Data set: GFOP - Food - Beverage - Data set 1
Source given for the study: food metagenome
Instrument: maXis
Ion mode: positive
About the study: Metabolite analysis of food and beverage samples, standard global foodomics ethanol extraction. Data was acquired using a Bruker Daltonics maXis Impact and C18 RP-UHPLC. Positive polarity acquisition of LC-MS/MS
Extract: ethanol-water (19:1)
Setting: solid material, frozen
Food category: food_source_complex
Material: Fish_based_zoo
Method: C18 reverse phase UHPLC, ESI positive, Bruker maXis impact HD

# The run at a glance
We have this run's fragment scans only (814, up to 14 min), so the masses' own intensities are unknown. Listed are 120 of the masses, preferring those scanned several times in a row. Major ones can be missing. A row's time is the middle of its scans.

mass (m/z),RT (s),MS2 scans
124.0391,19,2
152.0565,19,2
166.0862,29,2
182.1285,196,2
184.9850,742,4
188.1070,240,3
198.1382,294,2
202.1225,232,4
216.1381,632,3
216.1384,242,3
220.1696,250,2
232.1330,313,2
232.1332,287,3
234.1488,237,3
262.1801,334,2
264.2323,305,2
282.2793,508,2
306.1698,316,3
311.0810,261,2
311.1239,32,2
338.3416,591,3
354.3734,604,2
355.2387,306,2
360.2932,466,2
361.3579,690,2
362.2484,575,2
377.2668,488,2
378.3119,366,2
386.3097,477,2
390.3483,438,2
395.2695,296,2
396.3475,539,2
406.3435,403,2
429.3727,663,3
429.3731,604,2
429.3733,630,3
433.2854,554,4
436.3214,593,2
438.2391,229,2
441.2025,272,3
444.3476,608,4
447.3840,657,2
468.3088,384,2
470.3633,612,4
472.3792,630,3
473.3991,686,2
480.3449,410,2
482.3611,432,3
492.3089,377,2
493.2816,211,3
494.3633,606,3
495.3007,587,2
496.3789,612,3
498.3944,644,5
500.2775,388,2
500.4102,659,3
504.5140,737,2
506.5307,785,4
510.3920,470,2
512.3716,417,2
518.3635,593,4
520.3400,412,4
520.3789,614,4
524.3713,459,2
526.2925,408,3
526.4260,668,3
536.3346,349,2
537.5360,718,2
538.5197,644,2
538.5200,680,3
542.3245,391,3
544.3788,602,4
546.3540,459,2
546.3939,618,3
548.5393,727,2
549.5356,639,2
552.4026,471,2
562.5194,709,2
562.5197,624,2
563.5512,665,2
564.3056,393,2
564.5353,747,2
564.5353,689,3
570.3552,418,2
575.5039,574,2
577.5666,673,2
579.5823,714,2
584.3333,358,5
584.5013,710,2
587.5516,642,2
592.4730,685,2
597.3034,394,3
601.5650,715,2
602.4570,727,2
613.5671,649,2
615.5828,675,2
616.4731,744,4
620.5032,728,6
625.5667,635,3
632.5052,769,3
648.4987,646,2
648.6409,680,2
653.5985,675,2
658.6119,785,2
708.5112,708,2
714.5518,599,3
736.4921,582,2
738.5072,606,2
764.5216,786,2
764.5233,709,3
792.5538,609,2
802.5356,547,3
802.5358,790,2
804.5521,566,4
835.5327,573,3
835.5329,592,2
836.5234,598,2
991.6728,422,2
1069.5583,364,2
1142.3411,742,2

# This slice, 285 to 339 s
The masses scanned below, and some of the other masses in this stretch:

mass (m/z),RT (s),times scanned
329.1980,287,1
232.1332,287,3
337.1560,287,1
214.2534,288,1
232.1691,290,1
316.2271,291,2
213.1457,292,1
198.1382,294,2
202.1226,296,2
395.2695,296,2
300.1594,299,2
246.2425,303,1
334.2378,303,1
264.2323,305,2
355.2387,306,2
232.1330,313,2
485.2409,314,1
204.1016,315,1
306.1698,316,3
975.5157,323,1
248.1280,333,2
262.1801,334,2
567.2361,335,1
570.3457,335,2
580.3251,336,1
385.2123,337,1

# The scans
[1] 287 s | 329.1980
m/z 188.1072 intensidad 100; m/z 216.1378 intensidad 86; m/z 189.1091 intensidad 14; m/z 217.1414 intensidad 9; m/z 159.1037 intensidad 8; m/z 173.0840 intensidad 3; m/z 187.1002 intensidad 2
Formula candidates: C18H25N4O2+, score 0.17. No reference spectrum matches.

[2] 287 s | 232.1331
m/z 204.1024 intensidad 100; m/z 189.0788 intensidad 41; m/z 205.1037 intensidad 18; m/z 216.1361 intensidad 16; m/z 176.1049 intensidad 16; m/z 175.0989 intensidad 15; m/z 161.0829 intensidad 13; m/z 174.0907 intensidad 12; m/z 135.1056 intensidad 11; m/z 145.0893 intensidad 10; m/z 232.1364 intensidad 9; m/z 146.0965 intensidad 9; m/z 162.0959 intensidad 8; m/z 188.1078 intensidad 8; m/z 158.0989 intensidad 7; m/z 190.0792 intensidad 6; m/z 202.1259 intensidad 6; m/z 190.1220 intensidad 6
Composition C14H18NO2+; not identified further.
Structure candidates for C14H17NO2 [M+H]+, most likely first: 6-ethoxy-2,2,4-trimethylquinolin-8-one, CCOC1=CC(=O)C2=NC(C)(C)C=C(C)C2=C1: 17% | something else: 83%
Fragment ions: 204.1024 C12H14NO2+ | 190.1220 C12H16NO+ | 189.0788 C11H11NO2+• | 188.1078 C12H14NO+ | 175.0989 C11H13NO+• | 174.0907 C11H12NO+ | 161.0829 C10H11NO+• | 146.0965 C10H12N+

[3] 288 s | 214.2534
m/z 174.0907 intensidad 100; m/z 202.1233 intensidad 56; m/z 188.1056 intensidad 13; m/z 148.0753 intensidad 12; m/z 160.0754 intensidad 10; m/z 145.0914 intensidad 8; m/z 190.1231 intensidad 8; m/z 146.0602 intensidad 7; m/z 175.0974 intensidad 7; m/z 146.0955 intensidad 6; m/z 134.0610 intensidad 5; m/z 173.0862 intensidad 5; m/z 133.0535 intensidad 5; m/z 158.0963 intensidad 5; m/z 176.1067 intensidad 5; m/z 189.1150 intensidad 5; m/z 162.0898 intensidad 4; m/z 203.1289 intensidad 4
Ion formula probably C14H32N+. Much of the strong signal is not assigned to this ion.

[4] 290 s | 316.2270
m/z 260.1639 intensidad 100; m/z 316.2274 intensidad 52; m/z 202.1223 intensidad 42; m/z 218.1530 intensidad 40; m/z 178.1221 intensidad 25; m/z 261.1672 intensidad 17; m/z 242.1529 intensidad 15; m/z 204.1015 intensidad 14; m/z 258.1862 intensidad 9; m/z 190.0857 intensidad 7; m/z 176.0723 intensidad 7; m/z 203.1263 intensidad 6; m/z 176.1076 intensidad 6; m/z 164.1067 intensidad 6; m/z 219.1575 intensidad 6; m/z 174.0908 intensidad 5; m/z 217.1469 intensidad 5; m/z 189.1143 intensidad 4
Likely formula C20H29NO2 ([M+H]+, ion C20H30NO2+).
Fragment ions: 316.2274 precursor | 260.1639 C16H22NO2+ | 242.1529 C16H20NO+ | 218.1530 C14H20NO+ | 204.1015 C12H14NO2+ | 202.1223 C13H16NO+ | 190.0857 C11H12NO2+ | 178.1221 C11H16NO+ | 176.1076 C11H14NO+ | 174.0908 C11H12NO+ | 164.1067 C10H14NO+

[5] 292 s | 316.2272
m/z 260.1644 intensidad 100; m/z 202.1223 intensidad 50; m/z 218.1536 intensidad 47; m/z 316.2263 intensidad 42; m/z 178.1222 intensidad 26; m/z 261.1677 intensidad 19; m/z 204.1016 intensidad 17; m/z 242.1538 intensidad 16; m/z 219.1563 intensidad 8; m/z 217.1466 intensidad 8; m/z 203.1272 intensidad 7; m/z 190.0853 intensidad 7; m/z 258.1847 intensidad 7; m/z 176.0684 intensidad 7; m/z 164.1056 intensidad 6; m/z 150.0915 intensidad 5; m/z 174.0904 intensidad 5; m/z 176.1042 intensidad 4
Likely formula C20H29NO2 ([M+H]+, ion C20H30NO2+).
Fragment ions: 316.2263 precursor | 260.1644 C16H22NO2+ | 258.1847 C17H24NO+ | 242.1538 C16H20NO+ | 218.1536 C14H20NO+ | 204.1016 C12H14NO2+ | 202.1223 C13H16NO+ | 190.0853 C11H12NO2+ | 178.1222 C11H16NO+ | 174.0904 C11H12NO+ | 150.0915 C9H12NO+

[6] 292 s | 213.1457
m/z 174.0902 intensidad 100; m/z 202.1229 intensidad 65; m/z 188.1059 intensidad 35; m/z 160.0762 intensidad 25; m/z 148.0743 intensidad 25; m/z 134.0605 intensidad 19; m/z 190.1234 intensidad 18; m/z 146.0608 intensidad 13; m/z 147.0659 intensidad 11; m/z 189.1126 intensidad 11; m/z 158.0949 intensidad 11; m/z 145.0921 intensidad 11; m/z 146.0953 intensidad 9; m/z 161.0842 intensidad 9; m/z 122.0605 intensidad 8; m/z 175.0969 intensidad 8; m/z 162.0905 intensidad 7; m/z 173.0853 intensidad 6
No confident formula. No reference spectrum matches.

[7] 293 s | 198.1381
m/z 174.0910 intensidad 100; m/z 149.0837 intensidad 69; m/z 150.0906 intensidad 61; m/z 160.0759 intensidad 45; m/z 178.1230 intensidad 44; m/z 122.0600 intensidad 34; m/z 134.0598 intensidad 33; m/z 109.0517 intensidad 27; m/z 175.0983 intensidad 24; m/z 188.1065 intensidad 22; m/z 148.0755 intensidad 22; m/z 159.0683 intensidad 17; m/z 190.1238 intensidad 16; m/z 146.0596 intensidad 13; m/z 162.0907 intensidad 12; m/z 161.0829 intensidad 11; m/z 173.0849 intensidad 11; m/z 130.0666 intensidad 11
No confident formula. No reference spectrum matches.

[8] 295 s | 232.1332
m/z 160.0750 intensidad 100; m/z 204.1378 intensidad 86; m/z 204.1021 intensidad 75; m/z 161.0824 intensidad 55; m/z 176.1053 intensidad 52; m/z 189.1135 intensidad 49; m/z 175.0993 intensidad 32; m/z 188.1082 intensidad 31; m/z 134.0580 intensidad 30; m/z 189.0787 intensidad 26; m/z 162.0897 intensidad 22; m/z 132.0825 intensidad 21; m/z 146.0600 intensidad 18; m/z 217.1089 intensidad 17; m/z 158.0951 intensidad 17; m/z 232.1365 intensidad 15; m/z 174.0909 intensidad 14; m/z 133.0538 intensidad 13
Likely formula C14H17NO2 ([M+H]+, ion C14H18NO2+).
Fragment ions: 217.1089 C13H15NO2+• | 204.1378 C13H18NO+ | 204.1021 C12H14NO2+ | 189.0787 C11H11NO2+• | 175.0993 C11H13NO+• | 174.0909 C11H12NO+ | 160.0750 C10H10NO+ | 146.0600 C9H8NO+

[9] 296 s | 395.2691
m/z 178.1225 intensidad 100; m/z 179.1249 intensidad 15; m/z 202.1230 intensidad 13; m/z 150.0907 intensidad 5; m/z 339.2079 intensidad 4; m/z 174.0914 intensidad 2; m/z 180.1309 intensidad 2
Likely formula C25H34N2O2 ([M+H]+, ion C25H35N2O2+).
Fragment ions: 202.1230 C13H16NO+ | 178.1225 C11H16NO+ | 150.0907 C9H12NO+

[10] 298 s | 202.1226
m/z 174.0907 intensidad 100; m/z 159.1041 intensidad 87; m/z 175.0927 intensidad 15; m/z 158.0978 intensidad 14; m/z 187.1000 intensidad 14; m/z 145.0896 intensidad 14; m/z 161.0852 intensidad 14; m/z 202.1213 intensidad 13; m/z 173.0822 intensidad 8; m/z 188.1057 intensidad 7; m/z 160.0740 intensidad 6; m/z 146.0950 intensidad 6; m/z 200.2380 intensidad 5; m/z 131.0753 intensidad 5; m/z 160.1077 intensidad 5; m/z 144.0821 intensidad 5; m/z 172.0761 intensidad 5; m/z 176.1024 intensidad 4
Composition C13H16NO+; not identified further.
Fragment ions: 202.1213 precursor | 187.1000 C12H13NO+• | 174.0907 C11H12NO+ | 172.0761 C11H10NO+ | 159.1041 C11H13N+•

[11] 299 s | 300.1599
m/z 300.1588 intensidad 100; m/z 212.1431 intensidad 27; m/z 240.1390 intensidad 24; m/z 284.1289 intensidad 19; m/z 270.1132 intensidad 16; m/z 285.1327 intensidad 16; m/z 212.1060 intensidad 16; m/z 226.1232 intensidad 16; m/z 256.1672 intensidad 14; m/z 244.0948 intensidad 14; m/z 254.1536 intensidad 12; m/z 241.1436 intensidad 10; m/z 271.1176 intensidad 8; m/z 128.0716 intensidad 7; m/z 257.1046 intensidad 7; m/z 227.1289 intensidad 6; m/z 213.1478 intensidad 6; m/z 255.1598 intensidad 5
Ion formula probably C18H22NO3+.
Fragment ions: 300.1588 precursor | 284.1289 C17H18NO3+ | 270.1132 C16H16NO3+ | 257.1046 C15H15NO3+• | 254.1536 C17H20NO+ | 240.1390 C16H18NO+ | 226.1232 C15H16NO+ | 212.1431 C15H18N+ | 212.1060 C14H14NO+

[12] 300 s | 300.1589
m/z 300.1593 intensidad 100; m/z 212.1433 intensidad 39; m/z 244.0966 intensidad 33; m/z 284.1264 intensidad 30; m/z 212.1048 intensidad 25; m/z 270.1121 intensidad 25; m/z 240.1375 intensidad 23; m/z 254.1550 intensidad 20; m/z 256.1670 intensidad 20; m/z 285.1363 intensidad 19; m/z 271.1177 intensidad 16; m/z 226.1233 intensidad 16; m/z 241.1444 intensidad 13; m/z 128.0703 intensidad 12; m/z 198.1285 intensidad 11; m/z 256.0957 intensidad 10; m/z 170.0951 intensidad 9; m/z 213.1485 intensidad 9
Ion formula probably C18H22NO3+.

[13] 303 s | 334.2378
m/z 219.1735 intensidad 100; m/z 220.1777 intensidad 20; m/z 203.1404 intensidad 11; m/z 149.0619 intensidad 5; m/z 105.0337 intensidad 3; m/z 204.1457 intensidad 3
Composition C20H32NO3+; not identified further.
Fragment ions: 219.1735 C15H23O+

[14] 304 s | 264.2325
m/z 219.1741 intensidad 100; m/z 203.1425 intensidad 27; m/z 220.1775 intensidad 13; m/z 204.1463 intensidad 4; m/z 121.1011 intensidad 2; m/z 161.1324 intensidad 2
Composition C17H30NO+; not identified further.
Fragment ions: 219.1741 C15H23O+

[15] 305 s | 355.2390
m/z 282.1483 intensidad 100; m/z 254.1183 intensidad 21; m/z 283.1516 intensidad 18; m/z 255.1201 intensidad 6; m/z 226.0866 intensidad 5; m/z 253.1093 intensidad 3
Ion formula probably C22H31N2O2+.
Fragment ions: 282.1483 C18H20NO2+ | 254.1183 C16H16NO2+ | 226.0866 C14H12NO2+

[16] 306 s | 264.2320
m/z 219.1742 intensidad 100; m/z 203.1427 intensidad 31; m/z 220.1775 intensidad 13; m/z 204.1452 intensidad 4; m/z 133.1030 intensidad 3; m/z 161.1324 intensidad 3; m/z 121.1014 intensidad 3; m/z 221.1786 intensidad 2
Composition C17H30NO+; not identified further. Class: Benzene and substituted derivatives.
Fragment ions: 219.1742 C15H23O+

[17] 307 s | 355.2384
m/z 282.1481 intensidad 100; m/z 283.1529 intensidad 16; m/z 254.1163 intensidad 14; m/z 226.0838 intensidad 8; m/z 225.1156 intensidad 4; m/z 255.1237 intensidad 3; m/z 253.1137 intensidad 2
Ion formula probably C22H31N2O2+.
Fragment ions: 282.1481 C18H20NO2+ | 254.1163 C16H16NO2+

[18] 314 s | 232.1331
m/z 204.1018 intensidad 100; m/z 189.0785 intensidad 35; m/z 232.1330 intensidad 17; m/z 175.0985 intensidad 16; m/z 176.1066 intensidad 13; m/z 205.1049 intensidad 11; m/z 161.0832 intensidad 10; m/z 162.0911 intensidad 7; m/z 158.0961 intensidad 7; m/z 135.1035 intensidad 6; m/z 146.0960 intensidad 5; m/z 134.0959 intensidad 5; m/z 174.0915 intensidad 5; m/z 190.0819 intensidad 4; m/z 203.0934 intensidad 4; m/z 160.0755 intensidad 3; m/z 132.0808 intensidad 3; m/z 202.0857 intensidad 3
Likely formula C14H17NO2 ([M+H]+, ion C14H18NO2+).
Structure candidates for C14H17NO2 [M+H]+, most likely first: 6-ethoxy-2,2,4-trimethylquinolin-8-one, CCOC1=CC(=O)C2=NC(C)(C)C=C(C)C2=C1: 17% | something else: 83%
Fragment ions: 232.1330 precursor | 204.1018 C12H14NO2+ | 189.0785 C11H11NO2+• | 176.1066 C11H14NO+ | 175.0985 C11H13NO+• | 174.0915 C11H12NO+ | 162.0911 C10H12NO+ | 158.0961 C11H12N+ | 146.0960 C10H12N+ | 134.0959 C9H12N+

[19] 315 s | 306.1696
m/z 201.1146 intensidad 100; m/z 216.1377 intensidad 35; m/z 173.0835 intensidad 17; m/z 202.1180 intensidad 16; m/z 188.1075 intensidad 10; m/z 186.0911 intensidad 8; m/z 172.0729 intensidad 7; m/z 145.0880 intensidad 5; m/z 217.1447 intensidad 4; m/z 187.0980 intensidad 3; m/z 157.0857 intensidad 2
Likely formula C17H23NO4 ([M+H]+, ion C17H24NO4+). This scan alone may not settle the call.
Fragment ions: 216.1377 C14H18NO+ | 201.1146 C13H15NO+• | 188.1075 C12H14NO+ | 186.0911 C12H12NO+ | 173.0835 C11H11NO+•

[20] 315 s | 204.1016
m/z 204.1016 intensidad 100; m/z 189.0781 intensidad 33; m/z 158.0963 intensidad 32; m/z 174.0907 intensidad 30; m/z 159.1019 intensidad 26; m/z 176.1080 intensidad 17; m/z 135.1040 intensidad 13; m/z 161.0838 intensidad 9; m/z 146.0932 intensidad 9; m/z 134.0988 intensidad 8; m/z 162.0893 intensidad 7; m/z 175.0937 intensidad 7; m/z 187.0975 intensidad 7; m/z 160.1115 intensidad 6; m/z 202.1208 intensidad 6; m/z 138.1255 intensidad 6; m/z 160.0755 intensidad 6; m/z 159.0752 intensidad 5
Composition C12H14NO2+; not identified further.
Fragment ions: 204.1016 precursor | 189.0781 C11H11NO2+• | 174.0907 C11H12NO+ | 161.0838 C10H11NO+• | 160.1115 C11H14N+ | 160.0755 C10H10NO+ | 158.0963 C11H12N+ | 135.1040 C9H13N+•

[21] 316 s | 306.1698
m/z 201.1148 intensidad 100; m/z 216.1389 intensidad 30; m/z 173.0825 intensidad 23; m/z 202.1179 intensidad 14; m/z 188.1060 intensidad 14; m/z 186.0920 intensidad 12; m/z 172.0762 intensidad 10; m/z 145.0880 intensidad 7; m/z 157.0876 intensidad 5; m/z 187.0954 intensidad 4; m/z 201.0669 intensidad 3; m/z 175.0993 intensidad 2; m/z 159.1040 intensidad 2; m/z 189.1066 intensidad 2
Likely formula C17H23NO4 ([M+H]+, ion C17H24NO4+). This scan alone may not settle the call.
Fragment ions: 216.1389 C14H18NO+ | 201.1148 C13H15NO+• | 188.1060 C12H14NO+ | 186.0920 C12H12NO+ | 173.0825 C11H11NO+• | 172.0762 C11H10NO+

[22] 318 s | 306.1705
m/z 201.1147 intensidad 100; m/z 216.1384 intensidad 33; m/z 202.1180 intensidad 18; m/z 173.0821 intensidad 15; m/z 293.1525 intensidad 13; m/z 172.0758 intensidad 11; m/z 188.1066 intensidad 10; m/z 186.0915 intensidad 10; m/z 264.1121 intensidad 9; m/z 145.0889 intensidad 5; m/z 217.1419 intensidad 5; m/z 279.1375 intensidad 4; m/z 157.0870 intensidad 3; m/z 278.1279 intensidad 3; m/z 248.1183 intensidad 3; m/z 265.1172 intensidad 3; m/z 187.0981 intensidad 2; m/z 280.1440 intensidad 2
Likely formula C17H23NO4 ([M+H]+, ion C17H24NO4+). Class: Benzodioxoles. This scan alone may not settle the call.
Fragment ions: 216.1384 C14H18NO+ | 201.1147 C13H15NO+• | 188.1066 C12H14NO+ | 186.0915 C12H12NO+ | 172.0758 C11H10NO+

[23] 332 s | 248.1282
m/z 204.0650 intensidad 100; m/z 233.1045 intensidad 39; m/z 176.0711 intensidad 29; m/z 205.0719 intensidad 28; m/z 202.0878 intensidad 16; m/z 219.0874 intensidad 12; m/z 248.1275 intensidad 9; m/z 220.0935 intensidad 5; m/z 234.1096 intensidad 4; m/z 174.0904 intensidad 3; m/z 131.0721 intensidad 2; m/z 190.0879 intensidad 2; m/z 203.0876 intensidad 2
Likely formula C14H17NO3 ([M+H]+, ion C14H18NO3+). This scan alone may not settle the call.
Fragment ions: 248.1275 precursor | 233.1045 C13H15NO3+• | 204.0650 C11H10NO3+ | 176.0711 C10H10NO2+

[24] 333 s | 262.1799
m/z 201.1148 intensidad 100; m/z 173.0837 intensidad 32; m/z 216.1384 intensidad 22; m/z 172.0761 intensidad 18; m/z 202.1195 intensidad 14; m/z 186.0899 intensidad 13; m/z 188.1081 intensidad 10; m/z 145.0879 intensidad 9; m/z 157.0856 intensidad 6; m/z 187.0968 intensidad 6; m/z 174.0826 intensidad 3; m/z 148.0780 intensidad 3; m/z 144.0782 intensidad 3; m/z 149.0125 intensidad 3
Ion formula probably C16H24NO2+. This ion alone may not settle the call.
Fragment ions: 216.1384 C14H18NO+ | 201.1148 C13H15NO+• | 173.0837 C11H11NO+•

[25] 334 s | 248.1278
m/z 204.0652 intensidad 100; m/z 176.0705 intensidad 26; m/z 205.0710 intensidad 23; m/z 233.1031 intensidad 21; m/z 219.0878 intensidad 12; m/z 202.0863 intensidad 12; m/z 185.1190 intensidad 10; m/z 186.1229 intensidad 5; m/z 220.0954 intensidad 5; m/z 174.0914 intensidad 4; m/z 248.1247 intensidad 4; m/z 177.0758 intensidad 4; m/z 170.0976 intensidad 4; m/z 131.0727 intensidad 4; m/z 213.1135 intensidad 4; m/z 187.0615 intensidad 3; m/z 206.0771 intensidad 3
Likely formula C14H17NO3 ([M+H]+, ion C14H18NO3+).
Fragment ions: 204.0652 C11H10NO3+ | 202.0863 C12H12NO2+ | 176.0705 C10H10NO2+ | 174.0914 C11H12NO+

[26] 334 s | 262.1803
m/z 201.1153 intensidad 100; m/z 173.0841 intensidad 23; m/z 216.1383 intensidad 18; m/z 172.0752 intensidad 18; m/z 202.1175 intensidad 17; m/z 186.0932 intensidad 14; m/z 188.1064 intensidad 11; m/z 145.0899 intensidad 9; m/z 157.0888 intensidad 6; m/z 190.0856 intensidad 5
Likely formula C16H23NO2 ([M+H]+, ion C16H24NO2+).
Fragment ions: 216.1383 C14H18NO+ | 201.1153 C13H15NO+• | 190.0856 C11H12NO2+ | 188.1064 C12H14NO+ | 173.0841 C11H11NO+•

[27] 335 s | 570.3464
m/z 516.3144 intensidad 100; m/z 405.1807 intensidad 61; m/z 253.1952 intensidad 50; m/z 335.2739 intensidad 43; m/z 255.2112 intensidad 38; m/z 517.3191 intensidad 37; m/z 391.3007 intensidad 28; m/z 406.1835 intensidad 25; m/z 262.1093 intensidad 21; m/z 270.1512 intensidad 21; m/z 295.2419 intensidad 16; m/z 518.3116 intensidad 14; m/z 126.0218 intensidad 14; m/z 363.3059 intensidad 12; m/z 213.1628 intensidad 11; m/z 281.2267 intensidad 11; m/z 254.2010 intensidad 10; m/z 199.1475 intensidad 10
Likely formula C30H51NO7S ([M+H]+, ion C30H52NO7S+).
Structure candidates, most likely first: CC(C=CC(C)C1CCC2C3C(O)CC4CC(O)CCC4(C)C3CC(O)C12C)C(C)C(=O)NCCS(=O)(=O)O as [M+H]+ (in silico): 10% | CC(CCC(C)(O)C(C)C(=O)NCCS(=O)(=O)O)C1CCC2C3C(O)CC4CC(O)CCC4(C)C3CC(O)C12C as [M+H-H2O]+ (in silico): 4% | something else: 86%
Fragment ions: 516.3144 C30H46NO4S+ | 405.1807 C18H31NO7S+• | 391.3007 C28H39O+ | 363.3059 C27H39+ | 295.2419 C22H31+ | 281.2267 C21H29+ | 270.1512 C14H24NO2S+ | 255.2112 C19H27+ | 253.1952 C19H25+ | 213.1628 C16H21+ | 199.1475 C15H19+ | 126.0218 C2H8NO3S+

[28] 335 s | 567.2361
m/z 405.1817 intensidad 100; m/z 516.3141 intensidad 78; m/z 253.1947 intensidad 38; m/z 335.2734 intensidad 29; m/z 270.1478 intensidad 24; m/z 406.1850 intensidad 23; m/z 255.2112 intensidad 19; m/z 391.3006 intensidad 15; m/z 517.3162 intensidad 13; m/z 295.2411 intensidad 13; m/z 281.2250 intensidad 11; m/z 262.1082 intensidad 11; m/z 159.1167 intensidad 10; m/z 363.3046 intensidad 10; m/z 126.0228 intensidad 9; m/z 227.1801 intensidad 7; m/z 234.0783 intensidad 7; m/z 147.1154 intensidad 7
Mass differences fit C6H10O5 to 405.1817. Fragments with one fitting formula: 159.1167 C12H15+. No confident formula. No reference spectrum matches.

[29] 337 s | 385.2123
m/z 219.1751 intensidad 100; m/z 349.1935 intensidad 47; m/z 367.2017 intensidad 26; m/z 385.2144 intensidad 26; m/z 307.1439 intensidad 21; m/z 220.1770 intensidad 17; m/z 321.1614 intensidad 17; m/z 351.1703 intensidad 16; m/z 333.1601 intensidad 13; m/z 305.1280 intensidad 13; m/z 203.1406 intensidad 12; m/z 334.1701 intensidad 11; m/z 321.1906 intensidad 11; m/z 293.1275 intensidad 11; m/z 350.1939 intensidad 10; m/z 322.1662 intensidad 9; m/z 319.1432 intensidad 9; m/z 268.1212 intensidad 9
Ion formula probably C22H29N2O4+.
Fragment ions: 385.2144 precursor | 367.2017 C22H27N2O3+ | 351.1703 C21H23N2O3+ | 333.1601 C21H21N2O2+ | 319.1432 C20H19N2O2+ | 307.1439 C19H19N2O2+ | 305.1280 C19H17N2O2+ | 219.1751 C15H23O+

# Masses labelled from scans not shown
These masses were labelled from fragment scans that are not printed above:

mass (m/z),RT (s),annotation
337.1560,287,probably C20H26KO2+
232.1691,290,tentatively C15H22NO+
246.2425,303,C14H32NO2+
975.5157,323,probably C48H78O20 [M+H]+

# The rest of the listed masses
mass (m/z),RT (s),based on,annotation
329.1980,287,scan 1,unlabelled
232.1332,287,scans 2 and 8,probably C14H17NO2 [M+H]+
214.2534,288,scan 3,tentatively C14H32N+ (the spectrum may be mixed)
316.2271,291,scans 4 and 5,probably C20H29NO2 [M+H]+
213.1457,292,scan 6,unlabelled
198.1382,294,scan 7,unlabelled
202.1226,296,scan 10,C13H16NO+
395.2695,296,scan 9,probably C25H34N2O2 [M+H]+
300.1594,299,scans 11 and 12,tentatively C18H22NO3+
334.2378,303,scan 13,C20H32NO3+
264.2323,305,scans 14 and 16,C17H30NO+
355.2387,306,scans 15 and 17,tentatively C22H31N2O2+
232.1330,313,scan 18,probably C14H17NO2 [M+H]+
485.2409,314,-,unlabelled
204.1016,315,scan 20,C12H14NO2+
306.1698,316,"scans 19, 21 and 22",probably C17H23NO4 [M+H]+
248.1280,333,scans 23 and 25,probably C14H17NO3 [M+H]+
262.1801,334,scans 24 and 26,probably C16H23NO2 [M+H]+
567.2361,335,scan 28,unlabelled
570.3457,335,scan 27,probably C30H51NO7S [M+H]+
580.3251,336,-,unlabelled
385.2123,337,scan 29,tentatively C22H29N2O4+